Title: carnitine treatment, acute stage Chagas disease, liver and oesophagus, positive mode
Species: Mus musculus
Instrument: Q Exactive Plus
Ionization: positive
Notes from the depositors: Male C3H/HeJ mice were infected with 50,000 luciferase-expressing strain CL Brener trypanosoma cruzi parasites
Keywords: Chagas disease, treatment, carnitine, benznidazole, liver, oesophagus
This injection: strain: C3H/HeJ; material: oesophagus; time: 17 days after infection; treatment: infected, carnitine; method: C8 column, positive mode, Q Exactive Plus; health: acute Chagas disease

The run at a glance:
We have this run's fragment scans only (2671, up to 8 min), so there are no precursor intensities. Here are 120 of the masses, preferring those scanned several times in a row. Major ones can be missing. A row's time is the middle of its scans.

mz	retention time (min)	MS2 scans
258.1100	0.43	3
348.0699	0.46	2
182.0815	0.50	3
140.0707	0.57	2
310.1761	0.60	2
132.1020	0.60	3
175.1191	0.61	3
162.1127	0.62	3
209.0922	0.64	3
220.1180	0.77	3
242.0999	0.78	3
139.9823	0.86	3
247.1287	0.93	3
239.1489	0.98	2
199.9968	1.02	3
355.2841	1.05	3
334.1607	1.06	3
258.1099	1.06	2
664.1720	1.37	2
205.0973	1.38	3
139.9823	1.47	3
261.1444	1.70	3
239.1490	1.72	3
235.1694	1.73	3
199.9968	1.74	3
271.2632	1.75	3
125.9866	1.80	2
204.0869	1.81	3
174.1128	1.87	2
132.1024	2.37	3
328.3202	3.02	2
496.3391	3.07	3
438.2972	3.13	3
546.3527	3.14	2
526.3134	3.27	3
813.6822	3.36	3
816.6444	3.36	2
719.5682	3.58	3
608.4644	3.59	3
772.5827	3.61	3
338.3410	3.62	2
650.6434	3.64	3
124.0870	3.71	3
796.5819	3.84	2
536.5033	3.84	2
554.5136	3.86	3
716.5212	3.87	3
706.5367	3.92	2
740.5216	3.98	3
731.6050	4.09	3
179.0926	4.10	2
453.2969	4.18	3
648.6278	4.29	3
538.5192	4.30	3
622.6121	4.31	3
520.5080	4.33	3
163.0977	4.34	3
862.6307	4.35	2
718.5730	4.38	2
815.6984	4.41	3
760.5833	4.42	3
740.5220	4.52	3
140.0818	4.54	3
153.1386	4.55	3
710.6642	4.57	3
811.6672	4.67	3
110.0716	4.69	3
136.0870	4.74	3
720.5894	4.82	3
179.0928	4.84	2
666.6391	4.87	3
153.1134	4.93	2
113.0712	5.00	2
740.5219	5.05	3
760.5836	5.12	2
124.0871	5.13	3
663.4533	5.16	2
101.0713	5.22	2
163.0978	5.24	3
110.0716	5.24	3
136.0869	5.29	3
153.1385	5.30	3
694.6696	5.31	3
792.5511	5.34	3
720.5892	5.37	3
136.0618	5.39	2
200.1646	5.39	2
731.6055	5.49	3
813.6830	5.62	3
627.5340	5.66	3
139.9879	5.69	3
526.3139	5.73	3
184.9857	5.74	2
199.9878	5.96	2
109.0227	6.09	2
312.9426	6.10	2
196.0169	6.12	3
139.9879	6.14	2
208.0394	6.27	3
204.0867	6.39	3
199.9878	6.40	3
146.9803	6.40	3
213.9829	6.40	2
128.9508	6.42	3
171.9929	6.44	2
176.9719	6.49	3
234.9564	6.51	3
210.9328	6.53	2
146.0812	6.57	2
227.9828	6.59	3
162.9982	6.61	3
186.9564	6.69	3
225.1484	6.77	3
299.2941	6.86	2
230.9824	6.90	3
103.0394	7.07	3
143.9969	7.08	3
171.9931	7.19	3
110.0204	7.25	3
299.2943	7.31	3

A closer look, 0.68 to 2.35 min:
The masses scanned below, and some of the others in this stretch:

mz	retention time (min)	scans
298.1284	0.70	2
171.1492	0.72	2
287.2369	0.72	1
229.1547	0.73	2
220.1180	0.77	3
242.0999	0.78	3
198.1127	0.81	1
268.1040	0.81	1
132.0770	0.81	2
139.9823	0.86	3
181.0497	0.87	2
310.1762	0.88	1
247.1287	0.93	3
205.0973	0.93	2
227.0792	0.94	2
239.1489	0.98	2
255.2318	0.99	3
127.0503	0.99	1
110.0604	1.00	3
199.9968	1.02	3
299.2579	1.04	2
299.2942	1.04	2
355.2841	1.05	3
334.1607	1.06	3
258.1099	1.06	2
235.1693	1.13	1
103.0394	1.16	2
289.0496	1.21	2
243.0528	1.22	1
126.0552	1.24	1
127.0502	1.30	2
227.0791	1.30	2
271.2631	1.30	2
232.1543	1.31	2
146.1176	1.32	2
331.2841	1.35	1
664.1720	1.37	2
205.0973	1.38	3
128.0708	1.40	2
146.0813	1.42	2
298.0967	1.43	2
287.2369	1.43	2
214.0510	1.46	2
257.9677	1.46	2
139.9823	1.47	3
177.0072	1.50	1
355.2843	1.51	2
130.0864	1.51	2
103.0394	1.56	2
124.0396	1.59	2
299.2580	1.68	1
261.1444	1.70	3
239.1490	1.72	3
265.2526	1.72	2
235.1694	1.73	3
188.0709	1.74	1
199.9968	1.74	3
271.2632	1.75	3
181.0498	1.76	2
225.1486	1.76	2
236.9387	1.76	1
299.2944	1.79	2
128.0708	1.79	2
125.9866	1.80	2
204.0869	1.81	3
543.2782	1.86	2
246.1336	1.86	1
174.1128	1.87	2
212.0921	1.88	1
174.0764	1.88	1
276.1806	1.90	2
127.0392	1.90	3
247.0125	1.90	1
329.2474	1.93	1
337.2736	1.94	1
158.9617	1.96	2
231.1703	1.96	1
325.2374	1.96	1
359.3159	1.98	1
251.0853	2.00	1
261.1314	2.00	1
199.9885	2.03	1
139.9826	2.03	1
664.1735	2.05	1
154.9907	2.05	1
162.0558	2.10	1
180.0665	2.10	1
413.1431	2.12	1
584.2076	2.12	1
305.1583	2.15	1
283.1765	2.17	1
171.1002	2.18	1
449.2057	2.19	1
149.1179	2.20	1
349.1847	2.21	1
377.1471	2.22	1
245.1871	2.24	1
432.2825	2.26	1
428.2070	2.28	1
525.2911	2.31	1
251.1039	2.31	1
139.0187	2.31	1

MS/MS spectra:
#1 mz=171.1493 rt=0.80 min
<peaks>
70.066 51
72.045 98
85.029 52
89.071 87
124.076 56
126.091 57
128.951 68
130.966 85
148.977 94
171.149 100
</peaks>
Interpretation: Precursor loses C2H7N to 126.091. Fragments: 126.091 C7H12NO+, 89.071 C3H9N2O+, 72.045 C3H6NO+, 70.066 C4H8N+. Ion formula probably C9H19N2O+.

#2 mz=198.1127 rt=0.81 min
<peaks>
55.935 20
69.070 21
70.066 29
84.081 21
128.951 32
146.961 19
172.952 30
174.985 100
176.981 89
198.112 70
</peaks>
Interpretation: Precursor loses C5H7NO3 to 69.070. Peaks explained: 70.066 C4H8N+, 69.070 C5H9+. Ion formula C10H16NO3+; adduct and structure open.

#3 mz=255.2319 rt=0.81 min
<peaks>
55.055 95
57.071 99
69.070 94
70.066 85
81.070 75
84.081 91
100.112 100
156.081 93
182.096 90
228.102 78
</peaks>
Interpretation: By mass alone: 81.070 C6H9+, 69.070 C5H9+, 57.071 C4H9+, 55.055 C4H7+.

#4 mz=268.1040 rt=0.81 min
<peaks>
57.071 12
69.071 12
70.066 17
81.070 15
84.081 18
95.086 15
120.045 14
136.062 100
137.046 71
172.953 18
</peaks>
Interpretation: Precursor loses C5H8O4 to 136.062. Fragment formulas: 137.046 C5H5N4O+, 136.062 C5H6N5+, 95.086 C7H11+, 84.081 C5H10N+, 81.070 C6H9+, 70.066 C4H8N+. Tentatively Adenosine, Nc1ncnc2c1ncn2C1OC(CO)C(O)C1O or a related isomer (C10H13N5O4, [M+H]+).
Possible structures for C10H13N5O4 [M+H]+ (probability): Adenosine, Nc1ncnc2c1ncn2C1OC(CO)C(O)C1O (0.38) | 2-(hydroxymethyl)-5-(2-imino-1H-purin-9-yl)oxolane-3,4-diol, N=c1nc2c(c[nH]1)ncn2C1OC(CO)C(O)C1O (0.03) | something else (0.59)

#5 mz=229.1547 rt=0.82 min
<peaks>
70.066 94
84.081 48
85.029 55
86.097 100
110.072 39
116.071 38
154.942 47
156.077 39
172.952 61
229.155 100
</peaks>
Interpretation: C11H21N2O3+; most likely C11H20N2O3 as [M+H]+. No structure assigned. A better scan would help confirm this.

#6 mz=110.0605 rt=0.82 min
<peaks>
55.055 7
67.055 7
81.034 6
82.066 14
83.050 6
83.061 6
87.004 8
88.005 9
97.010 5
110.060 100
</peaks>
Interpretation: Precursor loses HCN to 83.050, CO to 82.066, HNCO to 67.055. Ion formula probably C6H8NO+. A better scan would help confirm this.

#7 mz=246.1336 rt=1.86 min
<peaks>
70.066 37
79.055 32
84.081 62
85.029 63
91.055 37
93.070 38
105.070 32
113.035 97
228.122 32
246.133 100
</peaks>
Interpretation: Precursor loses C6H10O5 to 84.081. Ion formula C11H20NO5+; adduct and structure open. This ion alone may not settle the call.

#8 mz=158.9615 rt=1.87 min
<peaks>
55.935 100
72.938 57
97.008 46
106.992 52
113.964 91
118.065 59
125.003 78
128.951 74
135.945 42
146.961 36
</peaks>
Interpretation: Likely salt cluster ion.

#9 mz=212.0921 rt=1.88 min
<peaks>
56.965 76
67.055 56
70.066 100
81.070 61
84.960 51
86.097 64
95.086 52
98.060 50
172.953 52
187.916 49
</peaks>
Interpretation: Ion formula probably C10H14NO4+. A better scan would help confirm this.

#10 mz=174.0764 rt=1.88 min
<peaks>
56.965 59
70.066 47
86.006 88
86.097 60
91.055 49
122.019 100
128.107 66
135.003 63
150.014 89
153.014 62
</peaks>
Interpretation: Ion formula probably C7H12NO4+. A better scan would help confirm this. Some main peaks are unassigned, so the spectrum may be mixed.

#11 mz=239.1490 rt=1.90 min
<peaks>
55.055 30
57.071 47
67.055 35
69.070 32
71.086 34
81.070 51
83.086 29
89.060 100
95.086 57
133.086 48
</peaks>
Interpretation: By mass alone: 89.060 C4H9O2+, 71.086 C5H11+, 69.070 C5H9+, 57.071 C4H9+, 55.055 C4H7+. Possible markers: 89.060 (polyethylene glycol unit).

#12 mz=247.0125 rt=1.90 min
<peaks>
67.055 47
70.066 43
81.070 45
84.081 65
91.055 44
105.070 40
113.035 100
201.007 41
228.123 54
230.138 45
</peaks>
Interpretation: Precursor loses CH2O2 to 201.007. By mass alone: 113.035 C4H5N2O2+, 67.055 C5H7+.

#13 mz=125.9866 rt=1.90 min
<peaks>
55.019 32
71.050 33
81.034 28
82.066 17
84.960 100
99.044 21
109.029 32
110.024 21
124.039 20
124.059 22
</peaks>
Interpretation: No annotation.

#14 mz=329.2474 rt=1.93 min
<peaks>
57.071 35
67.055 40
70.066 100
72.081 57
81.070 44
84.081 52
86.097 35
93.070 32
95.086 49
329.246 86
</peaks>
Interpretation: By mass alone: 95.086 C7H11+, 84.081 C5H10N+, 81.070 C6H9+, 72.081 C4H10N+, 70.066 C4H8N+. Possible markers: 84.081 (lysine or pipecolate immonium), 70.066 (proline immonium).

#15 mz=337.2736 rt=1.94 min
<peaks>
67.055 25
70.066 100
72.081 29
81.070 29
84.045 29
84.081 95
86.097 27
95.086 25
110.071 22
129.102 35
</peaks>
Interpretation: By mass alone: 84.081 C5H10N+, 84.045 C4H6NO+, 81.070 C6H9+, 72.081 C4H10N+, 70.066 C4H8N+. Possible markers: 84.081 (lysine or pipecolate immonium), 84.045 (glutamate or glutamine fragment), 70.066 (proline immonium).

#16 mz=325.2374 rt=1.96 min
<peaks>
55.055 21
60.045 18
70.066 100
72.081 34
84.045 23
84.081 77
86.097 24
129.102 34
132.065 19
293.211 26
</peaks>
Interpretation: By mass alone: 86.097 C5H12N+, 84.081 C5H10N+, 84.045 C4H6NO+, 72.081 C4H10N+, 70.066 C4H8N+. Possible markers: 86.097 (leucine or isoleucine immonium), 84.081 (lysine or pipecolate immonium), 84.045 (glutamate or glutamine fragment).

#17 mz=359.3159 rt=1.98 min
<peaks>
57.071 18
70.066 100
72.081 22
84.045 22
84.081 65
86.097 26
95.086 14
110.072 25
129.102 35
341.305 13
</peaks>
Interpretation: By mass alone: 110.072 C5H8N3+, 86.097 C5H12N+, 84.081 C5H10N+, 84.045 C4H6NO+, 70.066 C4H8N+. Possible markers: 110.072 (histidine immonium), 86.097 (leucine or isoleucine immonium), 84.081 (lysine or pipecolate immonium).

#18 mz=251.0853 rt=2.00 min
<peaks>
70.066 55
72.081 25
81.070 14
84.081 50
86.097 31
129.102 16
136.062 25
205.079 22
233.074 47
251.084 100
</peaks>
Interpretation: Ion formula probably C12H15N2O2S+. A better scan would help confirm this.

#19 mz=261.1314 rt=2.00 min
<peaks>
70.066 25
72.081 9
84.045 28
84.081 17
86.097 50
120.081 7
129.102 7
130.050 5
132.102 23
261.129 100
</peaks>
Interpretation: By mass alone: 86.097 C5H12N+, 84.081 C5H10N+, 84.045 C4H6NO+, 72.081 C4H10N+, 70.066 C4H8N+. Possible markers: 86.097 (leucine or isoleucine immonium), 84.081 (lysine or pipecolate immonium), 84.045 (glutamate or glutamine fragment).

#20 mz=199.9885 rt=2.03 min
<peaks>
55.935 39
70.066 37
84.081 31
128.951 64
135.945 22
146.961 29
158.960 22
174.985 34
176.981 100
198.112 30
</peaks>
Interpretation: Likely inorganic or metal-containing ion. A better scan would help confirm this.

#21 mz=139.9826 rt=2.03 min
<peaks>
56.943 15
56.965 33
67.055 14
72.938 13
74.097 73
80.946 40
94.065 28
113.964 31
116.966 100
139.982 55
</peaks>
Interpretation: Likely inorganic or metal-containing ion.

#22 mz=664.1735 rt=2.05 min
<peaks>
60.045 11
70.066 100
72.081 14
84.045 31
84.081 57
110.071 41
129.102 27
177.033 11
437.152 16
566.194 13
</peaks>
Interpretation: By mass alone: 110.071 C5H8N3+, 84.081 C5H10N+, 84.045 C4H6NO+, 72.081 C4H10N+, 70.066 C4H8N+. Possible markers: 110.071 (histidine immonium), 84.081 (lysine or pipecolate immonium), 84.045 (glutamate or glutamine fragment).

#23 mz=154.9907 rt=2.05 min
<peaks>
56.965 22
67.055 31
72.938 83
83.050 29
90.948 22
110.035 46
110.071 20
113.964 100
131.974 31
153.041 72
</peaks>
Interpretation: Reads as iron adduct ion (FeC4H7N2O+).

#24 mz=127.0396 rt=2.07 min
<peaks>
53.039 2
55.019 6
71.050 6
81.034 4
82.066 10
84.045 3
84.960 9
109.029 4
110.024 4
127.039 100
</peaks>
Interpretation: Precursor loses H2O to 109.029, CH2O2 to 81.034, C2H2O3 to 53.039. Ion formula probably C6H7O3+. A better scan would help confirm this.

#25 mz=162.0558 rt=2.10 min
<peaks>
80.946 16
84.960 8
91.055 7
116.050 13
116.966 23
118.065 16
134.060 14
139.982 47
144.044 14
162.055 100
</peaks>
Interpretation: Precursor loses CO2 to 118.065, CH2O2 to 116.050. Ion formula C9H8NO2+; adduct and structure open. A better scan would help confirm this.

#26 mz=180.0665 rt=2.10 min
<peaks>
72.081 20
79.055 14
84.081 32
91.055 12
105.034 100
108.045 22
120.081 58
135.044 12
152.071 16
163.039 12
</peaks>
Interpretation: Precursor loses C2H5NO2 to 105.034. By mass alone: 120.081 C8H10N+, 108.045 C6H6NO+, 91.055 C7H7+, 79.055 C6H7+. Possible markers: 120.081 (phenylalanine immonium).

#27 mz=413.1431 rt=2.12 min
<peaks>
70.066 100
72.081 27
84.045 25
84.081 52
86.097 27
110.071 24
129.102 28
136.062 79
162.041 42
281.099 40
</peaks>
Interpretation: Peaks explained: 136.062 C5H6N5+, 129.102 C6H13N2O+, 84.081 C5H10N+, 70.066 C4H8N+. [M+H]+ of C15H20N6O8; best candidate, uncertain: N6-Threonylcarbamoyladenosine, CC(O)C(NC(=O)Nc1ncnc2c1ncn2C1OC(CO)C(O)C1O)C(=O)O.
Possible structures for C15H20N6O8 [M+H]+ (probability): N6-Threonylcarbamoyladenosine, CC(O)C(NC(=O)Nc1ncnc2c1ncn2C1OC(CO)C(O)C1O)C(=O)O (0.68) | something else (0.32)

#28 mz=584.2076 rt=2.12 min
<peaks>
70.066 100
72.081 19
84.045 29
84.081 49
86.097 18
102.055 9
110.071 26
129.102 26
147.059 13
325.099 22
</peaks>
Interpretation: Assigned ions: 84.081 C5H10N+, 70.066 C4H8N+. Ion formula probably C21H38N5O10S2+.
Possible structures for C21H37N5O10S2 [M+H]+ (probability): CC(C)(CO)C(O)C(=O)NCCC(=O)NCCSSCC(NC(=O)CCC(N)C(=O)O)C(=O)NCC(=O)O (in silico) (0.16) | something else (0.84)

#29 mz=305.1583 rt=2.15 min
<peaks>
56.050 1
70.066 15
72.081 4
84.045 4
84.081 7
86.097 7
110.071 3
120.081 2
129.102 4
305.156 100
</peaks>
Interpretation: By mass alone: 86.097 C5H12N+, 84.081 C5H10N+, 84.045 C4H6NO+, 72.081 C4H10N+, 70.066 C4H8N+. Possible markers: 86.097 (leucine or isoleucine immonium), 84.081 (lysine or pipecolate immonium), 84.045 (glutamate or glutamine fragment).

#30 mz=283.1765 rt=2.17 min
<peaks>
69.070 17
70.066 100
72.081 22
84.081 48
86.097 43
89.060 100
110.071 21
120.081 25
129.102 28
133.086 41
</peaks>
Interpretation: By mass alone: 120.081 C8H10N+, 89.060 C4H9O2+, 86.097 C5H12N+, 84.081 C5H10N+, 70.066 C4H8N+. Possible markers: 120.081 (phenylalanine immonium), 89.060 (polyethylene glycol unit), 86.097 (leucine or isoleucine immonium). Formula candidates: C13H23N4O3+, score 0.41.

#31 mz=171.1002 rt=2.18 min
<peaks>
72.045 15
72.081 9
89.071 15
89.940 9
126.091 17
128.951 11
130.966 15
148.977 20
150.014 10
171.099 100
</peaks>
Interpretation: Unassigned.

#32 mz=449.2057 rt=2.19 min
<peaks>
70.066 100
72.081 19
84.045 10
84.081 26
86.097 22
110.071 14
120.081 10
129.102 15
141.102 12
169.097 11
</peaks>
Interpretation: By mass alone: 110.071 C5H8N3+, 86.097 C5H12N+, 84.081 C5H10N+, 72.081 C4H10N+, 70.066 C4H8N+. Possible markers: 86.097 (leucine or isoleucine immonium), 84.081 (lysine or pipecolate immonium), 70.066 (proline immonium). Formula candidates: C18H33N4O7S+, score 0.12.

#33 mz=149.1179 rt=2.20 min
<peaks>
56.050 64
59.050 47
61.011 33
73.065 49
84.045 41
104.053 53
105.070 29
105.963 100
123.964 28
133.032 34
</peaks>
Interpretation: By mass alone: 73.065 C4H9O+, 59.050 C3H7O+.

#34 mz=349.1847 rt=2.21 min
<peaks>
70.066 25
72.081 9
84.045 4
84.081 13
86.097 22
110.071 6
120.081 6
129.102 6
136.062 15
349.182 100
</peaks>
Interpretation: By mass alone: 110.071 C5H8N3+, 86.097 C5H12N+, 84.081 C5H10N+, 72.081 C4H10N+, 70.066 C4H8N+. Possible markers: 110.071 (histidine immonium), 86.097 (leucine or isoleucine immonium), 84.081 (lysine or pipecolate immonium).

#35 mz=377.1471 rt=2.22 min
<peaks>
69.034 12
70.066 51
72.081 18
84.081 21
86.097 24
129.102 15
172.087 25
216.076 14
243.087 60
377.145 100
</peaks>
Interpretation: Assigned ions: 172.087 C10H10N3+, 86.097 C5H12N+, 70.066 C4H8N+. Likely Riboflavin, Cc1cc2nc3c(=O)[nH]c(=O)nc-3n(CC(O)C(O)C(O)CO)c2cc1C (C17H20N4O6, [M+H]+).
Possible structures for C17H20N4O6 [M+H]+ (probability): Riboflavin, Cc1cc2nc3c(=O)[nH]c(=O)nc-3n(CC(O)C(O)C(O)CO)c2cc1C (0.89) | something else (0.11)

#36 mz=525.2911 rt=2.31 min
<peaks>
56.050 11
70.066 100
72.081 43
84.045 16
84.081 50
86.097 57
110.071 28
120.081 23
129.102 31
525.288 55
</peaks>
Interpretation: By mass alone: 110.071 C5H8N3+, 86.097 C5H12N+, 84.081 C5H10N+, 72.081 C4H10N+, 70.066 C4H8N+. Possible markers: 110.071 (histidine immonium), 84.081 (lysine or pipecolate immonium), 70.066 (proline immonium). Formula candidates: C25H41N4O8+, score 0.09.

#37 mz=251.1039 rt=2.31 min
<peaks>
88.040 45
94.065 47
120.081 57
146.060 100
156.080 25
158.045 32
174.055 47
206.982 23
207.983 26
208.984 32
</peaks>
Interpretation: By mass alone: 156.080 C11H10N+, 120.081 C8H10N+, 94.065 C6H8N+, 88.040 C3H6NO2+. Possible markers: 120.081 (phenylalanine immonium). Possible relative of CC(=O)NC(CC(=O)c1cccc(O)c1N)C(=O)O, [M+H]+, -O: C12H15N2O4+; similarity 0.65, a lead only.

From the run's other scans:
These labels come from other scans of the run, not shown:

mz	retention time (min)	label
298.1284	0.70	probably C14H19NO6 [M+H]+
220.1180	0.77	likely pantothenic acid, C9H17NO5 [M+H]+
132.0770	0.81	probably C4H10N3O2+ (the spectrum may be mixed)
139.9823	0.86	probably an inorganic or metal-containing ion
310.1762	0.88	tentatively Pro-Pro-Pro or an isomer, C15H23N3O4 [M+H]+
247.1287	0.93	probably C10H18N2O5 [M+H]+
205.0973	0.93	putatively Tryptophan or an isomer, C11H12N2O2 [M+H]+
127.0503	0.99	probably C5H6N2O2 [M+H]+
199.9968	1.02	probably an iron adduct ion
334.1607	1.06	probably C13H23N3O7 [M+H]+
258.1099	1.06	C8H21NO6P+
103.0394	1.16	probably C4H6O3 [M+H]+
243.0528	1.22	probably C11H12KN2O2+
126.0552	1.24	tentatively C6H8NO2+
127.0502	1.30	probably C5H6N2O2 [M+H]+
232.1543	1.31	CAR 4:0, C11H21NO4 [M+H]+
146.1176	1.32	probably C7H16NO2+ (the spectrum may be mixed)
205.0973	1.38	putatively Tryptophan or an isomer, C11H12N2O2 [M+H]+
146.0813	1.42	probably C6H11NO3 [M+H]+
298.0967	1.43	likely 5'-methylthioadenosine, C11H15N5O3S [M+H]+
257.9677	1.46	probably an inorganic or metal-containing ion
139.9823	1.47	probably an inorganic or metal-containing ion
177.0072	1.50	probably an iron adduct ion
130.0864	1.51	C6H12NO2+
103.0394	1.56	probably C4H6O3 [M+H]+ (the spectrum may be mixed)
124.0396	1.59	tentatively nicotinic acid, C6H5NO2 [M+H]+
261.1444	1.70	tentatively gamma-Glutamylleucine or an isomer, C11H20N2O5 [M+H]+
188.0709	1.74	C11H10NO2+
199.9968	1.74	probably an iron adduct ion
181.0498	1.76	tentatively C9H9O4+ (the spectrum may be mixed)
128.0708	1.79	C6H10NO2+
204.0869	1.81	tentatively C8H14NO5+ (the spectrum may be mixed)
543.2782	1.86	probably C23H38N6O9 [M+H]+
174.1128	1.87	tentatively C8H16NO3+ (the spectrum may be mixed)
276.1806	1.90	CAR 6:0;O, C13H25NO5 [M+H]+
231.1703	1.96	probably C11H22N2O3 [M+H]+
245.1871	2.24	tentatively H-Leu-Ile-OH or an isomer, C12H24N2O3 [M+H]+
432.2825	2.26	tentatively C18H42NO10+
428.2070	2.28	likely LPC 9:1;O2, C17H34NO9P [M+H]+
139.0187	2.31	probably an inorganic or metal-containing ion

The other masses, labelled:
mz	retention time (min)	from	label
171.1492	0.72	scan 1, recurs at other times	tentatively C9H19N2O+ (perhaps background, or a peak's tail)
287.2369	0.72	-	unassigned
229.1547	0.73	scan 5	probably C11H20N2O3 [M+H]+
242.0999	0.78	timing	probably [M+Na]+ of the molecule that gives 220.1180 (likely pantothenic acid)
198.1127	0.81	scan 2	probably C10H16NO3+
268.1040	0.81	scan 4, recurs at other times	tentatively Adenosine or an isomer, C10H13N5O4 [M+H]+ (perhaps background, or a peak's tail)
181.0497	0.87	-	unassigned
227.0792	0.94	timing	probably [M+Na]+ of the molecule that gives 205.0973 (putatively Tryptophan or an isomer)
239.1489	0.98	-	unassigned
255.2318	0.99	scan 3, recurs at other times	unassigned (perhaps background, or a peak's tail)
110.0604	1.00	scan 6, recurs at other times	tentatively C6H8NO+ (perhaps background, or a peak's tail)
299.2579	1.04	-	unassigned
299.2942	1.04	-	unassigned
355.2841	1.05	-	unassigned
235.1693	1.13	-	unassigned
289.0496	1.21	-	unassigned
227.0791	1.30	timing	probably [M+Na]+ of the molecule that gives 205.0973 (putatively Tryptophan or an isomer)
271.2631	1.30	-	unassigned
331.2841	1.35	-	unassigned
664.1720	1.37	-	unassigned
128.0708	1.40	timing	probably [M+H-H2O]+ of the molecule that gives 146.0813 (C6H11NO3)
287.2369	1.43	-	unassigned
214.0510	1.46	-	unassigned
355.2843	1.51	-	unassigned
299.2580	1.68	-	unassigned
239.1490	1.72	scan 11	unassigned
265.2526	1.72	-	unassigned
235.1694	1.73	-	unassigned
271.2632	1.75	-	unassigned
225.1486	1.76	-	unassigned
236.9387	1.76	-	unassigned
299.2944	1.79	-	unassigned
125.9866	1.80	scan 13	unassigned
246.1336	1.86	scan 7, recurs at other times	probably C11H20NO5+ (perhaps background, or a peak's tail)
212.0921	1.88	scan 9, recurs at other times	tentatively C10H14NO4+ (perhaps background, or a peak's tail)
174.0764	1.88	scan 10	tentatively C7H12NO4+ (the spectrum may be mixed)
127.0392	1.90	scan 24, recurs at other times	tentatively C6H7O3+ (perhaps background, or a peak's tail)
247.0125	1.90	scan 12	unassigned
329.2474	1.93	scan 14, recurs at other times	unassigned (perhaps background, or a peak's tail)
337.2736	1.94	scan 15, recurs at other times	unassigned (perhaps background, or a peak's tail)
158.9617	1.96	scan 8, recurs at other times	probably a salt cluster ion (perhaps background, or a peak's tail)
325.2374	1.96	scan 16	unassigned
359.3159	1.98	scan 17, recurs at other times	unassigned (perhaps background, or a peak's tail)
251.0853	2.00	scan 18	tentatively C12H15N2O2S+
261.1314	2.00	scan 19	unassigned
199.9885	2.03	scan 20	probably an inorganic or metal-containing ion
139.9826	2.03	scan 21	probably an inorganic or metal-containing ion
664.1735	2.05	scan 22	unassigned
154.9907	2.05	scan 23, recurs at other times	probably an iron adduct ion (perhaps background, or a peak's tail)
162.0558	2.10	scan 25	probably C9H8NO2+
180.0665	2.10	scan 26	unassigned
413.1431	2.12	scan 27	tentatively N6-Threonylcarbamoyladenosine, C15H20N6O8 [M+H]+
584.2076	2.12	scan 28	tentatively C21H38N5O10S2+
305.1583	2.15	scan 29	unassigned
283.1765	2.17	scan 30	unassigned
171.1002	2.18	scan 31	unassigned
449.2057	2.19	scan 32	unassigned
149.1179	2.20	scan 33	unassigned
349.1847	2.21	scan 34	unassigned
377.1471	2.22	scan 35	likely Riboflavin, C17H20N4O6 [M+H]+
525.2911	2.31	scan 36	unassigned
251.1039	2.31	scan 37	unassigned

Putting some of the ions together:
- At 0.77 min, 2 masses probably come from one molecule, likely pantothenic acid (C9H17NO5): 220.1180 [M+H]+ and 242.0999 [M+Na]+.
- At 0.93 min, 2 masses probably come from one molecule, putatively Tryptophan or an isomer (C11H12N2O2): 205.0973 [M+H]+ and 227.0792 [M+Na]+.
- At 1.38 min, 2 masses probably come from one molecule, putatively Tryptophan or an isomer (C11H12N2O2): 205.0973 [M+H]+ and 227.0791 [M+Na]+.
- At 1.42 min, 2 masses probably come from one molecule, C6H11NO3: 146.0813 [M+H]+ and 128.0708 [M+H-H2O]+.